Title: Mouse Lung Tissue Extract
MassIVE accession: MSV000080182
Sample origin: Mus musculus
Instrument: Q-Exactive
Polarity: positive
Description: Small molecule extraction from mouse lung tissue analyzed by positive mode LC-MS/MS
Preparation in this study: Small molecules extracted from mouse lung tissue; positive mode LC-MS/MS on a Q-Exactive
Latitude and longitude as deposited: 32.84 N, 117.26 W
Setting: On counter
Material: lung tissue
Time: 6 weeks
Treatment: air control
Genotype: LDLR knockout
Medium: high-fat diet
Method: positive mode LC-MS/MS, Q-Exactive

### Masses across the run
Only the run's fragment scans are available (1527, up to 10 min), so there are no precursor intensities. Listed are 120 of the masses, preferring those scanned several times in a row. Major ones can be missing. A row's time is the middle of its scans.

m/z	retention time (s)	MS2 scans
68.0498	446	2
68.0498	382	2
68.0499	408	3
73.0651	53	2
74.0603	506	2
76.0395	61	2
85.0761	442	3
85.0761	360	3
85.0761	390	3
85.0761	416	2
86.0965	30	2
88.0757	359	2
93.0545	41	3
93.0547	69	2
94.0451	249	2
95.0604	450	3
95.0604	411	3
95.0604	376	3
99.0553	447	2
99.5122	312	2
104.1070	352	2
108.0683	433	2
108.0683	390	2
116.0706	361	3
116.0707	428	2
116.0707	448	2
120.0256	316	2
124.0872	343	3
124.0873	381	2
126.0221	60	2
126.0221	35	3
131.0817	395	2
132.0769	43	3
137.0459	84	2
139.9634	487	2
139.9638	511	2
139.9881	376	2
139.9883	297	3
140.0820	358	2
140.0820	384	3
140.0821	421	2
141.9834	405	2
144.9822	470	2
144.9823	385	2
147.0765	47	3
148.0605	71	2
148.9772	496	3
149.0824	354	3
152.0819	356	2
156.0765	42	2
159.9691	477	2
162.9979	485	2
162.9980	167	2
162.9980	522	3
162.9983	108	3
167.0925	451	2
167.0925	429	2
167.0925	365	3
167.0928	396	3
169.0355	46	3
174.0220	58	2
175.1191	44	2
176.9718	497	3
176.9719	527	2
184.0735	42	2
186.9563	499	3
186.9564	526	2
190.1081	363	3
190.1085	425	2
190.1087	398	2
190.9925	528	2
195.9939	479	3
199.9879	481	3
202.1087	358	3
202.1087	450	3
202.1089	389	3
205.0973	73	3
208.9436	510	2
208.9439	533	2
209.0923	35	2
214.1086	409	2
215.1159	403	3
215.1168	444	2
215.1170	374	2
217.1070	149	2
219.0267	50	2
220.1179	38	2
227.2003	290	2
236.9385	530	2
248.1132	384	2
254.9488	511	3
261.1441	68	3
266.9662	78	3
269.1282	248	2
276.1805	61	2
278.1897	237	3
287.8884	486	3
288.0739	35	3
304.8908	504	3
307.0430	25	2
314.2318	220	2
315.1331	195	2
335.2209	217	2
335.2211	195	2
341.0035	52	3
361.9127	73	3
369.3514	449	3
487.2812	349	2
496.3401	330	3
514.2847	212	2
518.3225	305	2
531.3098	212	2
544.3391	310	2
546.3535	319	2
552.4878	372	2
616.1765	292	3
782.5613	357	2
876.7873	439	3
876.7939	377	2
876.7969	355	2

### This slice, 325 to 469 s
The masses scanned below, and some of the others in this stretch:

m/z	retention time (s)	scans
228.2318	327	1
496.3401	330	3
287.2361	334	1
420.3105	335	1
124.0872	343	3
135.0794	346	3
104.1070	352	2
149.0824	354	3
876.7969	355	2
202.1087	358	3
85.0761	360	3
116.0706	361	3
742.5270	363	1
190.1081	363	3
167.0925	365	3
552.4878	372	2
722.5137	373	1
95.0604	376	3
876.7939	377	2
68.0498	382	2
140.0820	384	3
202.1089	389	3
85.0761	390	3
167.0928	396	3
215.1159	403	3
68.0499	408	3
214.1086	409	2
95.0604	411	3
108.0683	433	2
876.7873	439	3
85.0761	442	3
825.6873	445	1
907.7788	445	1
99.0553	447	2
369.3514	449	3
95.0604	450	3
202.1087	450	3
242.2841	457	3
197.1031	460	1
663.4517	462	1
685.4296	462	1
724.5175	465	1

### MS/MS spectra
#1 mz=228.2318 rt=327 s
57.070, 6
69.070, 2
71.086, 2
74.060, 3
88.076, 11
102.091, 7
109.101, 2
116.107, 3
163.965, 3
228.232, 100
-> [M+H]+ of C14H29NO; probably Tetradecanamide, CCCCCCCCCCCCCC(N)=O or a near isomer.
Peak formulas, by exact mass: 57.070 C4H9+; 69.070 C5H9+; 71.086 C5H11+; 74.060 C3H8NO+; 88.076 C4H10NO+; 102.091 C5H12NO+; 109.101 C8H13+; 116.107 C6H14NO+; 228.232 precursor

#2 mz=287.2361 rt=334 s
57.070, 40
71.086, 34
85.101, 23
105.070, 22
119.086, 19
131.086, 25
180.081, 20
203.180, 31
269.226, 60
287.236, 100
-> Ion formula C20H31O+; adduct and structure open.
Peak formulas, by exact mass: 57.070 C4H9+; 71.086 C5H11+; 85.101 C6H13+; 105.070 C8H9+; 119.086 C9H11+; 131.086 C10H11+; 203.180 C15H23+; 269.226 C20H29+; 287.236 precursor

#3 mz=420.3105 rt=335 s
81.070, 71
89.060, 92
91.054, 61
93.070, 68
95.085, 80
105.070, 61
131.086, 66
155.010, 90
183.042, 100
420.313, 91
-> Ion C25H42NO4+, likely [M+H]+ of C25H41NO4; structure open.
Peak formulas, by exact mass: 81.070 C6H9+; 91.054 C7H7+; 93.070 C7H9+; 95.085 C7H11+; 105.070 C8H9+; 131.086 C10H11+; 420.313 precursor

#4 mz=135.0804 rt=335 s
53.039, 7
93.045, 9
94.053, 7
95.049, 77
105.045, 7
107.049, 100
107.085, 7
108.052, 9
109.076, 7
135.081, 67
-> Ion formula C9H11O+; adduct and structure open.
Peak formulas, by exact mass: 53.039 C4H5+; 95.049 C6H7O+; 107.049 C7H7O+; 107.085 C8H11+; 135.081 precursor

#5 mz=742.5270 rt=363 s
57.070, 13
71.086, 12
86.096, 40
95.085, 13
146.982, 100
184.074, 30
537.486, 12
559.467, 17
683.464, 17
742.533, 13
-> Fragments with one fitting formula: 95.085 C7H11+, 86.096 C5H12N+, 71.086 C5H11+, 57.070 C4H9+.

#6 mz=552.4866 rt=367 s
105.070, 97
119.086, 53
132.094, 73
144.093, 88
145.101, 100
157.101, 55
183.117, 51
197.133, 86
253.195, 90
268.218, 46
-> Fragments with one fitting formula: 157.101 C12H13+, 145.101 C11H13+, 119.086 C9H11+, 105.070 C8H9+.

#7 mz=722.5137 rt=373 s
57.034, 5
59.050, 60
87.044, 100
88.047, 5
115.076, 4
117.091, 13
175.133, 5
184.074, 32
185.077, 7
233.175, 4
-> Fragments with one fitting formula: 87.044 C4H7O2+, 59.050 C3H7O+, 57.034 C3H5O+.

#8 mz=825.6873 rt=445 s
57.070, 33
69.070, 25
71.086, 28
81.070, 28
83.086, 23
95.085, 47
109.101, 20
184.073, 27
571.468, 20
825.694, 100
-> Fragments with one fitting formula: 109.101 C8H13+, 95.085 C7H11+, 83.086 C6H11+, 81.070 C6H9+, 71.086 C5H11+, 69.070 C5H9+, 57.070 C4H9+.

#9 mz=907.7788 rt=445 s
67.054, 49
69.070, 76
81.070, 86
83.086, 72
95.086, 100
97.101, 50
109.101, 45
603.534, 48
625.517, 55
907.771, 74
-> Ion C57H104NaO6+, likely [M+Na]+ of C57H104O6; structure open. A better scan would help confirm this.
Peak formulas, by exact mass: 67.054 C5H7+; 69.070 C5H9+; 81.070 C6H9+; 83.086 C6H11+; 95.086 C7H11+; 97.101 C7H13+; 109.101 C8H13+; 907.771 precursor

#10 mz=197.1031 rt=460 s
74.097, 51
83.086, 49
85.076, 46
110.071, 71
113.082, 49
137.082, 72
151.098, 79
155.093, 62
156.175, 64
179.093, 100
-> Best ion formula, uncertain: C8H13N4O2+.
Peak formulas, by exact mass: 83.086 C6H11+; 85.076 C4H9N2+; 110.071 C5H8N3+; 113.082 C4H9N4+; 137.082 C6H9N4+; 151.098 C7H11N4+; 155.093 C6H11N4O+; 179.093 C8H11N4O+

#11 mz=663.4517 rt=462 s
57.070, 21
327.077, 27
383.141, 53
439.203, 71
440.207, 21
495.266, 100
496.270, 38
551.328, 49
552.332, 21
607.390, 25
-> [M+H]+, C42H63O4P, CC(C)(C)c1ccc(OP(=O)(Oc2ccc(C(C)(C)C)cc2C(C)(C)C)Oc2ccc(C(C)(C)C)cc2C(C)(C)C)c(C(C)(C)C)c1, Tris(2,4-di-tert-butylphenyl)phosphate [level 2].
Peak formulas, by exact mass: 327.077 C18H16O4P+; 383.141 C22H24O4P+; 439.203 C26H32O4P+; 495.266 C30H40O4P+; 551.328 C34H48O4P+; 607.390 C38H56O4P+

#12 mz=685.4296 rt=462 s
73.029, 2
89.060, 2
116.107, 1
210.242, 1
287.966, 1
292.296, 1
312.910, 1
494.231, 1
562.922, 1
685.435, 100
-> Comes out with scan 11, and the two masses fit one molecule, C42H63O4P, as [M+H]+ there and [M+Na]+ here. That would make the ion C42H63NaO4P+.

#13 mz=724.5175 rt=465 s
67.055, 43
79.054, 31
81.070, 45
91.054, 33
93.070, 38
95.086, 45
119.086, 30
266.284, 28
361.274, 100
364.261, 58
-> Candidate ion formulas, none certain: C44H70NO7+ 0.08. Fragments with one fitting formula: 119.086 C9H11+, 95.086 C7H11+, 93.070 C7H9+, 91.054 C7H7+, 81.070 C6H9+, 79.054 C6H7+, 67.055 C5H7+. Commonly read as 91.054 (benzyl or tropylium), though other structures fit.

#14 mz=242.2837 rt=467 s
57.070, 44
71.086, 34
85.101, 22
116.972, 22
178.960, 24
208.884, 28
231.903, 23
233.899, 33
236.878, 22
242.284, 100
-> Ion formula C16H36N+; adduct and structure open. Much of the strong signal is not assigned to this ion.

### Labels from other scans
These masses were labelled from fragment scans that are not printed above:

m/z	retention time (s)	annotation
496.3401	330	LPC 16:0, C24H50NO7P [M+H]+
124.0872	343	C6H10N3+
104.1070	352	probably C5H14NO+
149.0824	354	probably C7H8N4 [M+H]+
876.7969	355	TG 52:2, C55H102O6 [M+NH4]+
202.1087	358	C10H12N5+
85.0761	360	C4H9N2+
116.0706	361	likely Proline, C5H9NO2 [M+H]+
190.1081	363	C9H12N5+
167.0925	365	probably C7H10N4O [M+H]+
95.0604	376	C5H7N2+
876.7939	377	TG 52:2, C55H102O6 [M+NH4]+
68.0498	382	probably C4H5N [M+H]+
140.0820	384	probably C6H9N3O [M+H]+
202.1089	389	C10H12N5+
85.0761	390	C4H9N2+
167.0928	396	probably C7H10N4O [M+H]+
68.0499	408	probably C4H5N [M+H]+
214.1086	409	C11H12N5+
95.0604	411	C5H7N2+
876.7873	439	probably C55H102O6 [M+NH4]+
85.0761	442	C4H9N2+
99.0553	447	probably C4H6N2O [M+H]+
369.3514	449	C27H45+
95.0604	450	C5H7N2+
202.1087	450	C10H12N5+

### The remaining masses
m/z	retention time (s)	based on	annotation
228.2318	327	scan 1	likely Tetradecanamide or an isomer, C14H29NO [M+H]+, usually a lab contaminant
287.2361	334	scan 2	C20H31O+
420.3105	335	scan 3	probably C25H41NO4 [M+H]+
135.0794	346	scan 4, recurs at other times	C9H11O+ (perhaps background, or a peak's tail)
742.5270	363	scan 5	unknown
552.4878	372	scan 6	unknown
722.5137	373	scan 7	unknown
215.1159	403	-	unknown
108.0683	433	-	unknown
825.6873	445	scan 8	unknown
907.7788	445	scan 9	probably C57H104O6 [M+Na]+
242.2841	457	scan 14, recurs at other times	probably C16H36N+ (the spectrum may be mixed) (perhaps background, or a peak's tail)
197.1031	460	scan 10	tentatively C8H13N4O2+
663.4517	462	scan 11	putatively Tris(2,4-di-tert-butylphenyl)phosphate, C42H63O4P [M+H]+, usually a lab contaminant
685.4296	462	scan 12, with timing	probably [M+Na]+ of the molecule that gives 663.4517 (putatively Tris(2,4-di-tert-butylphenyl)phosphate), usually a lab contaminant
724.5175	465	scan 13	unknown

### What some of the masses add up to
- At 462 s, 2 masses probably come from one molecule, putatively Tris(2,4-di-tert-butylphenyl)phosphate (C42H63O4P), usually a lab contaminant: 663.4517 [M+H]+ and 685.4296 [M+Na]+.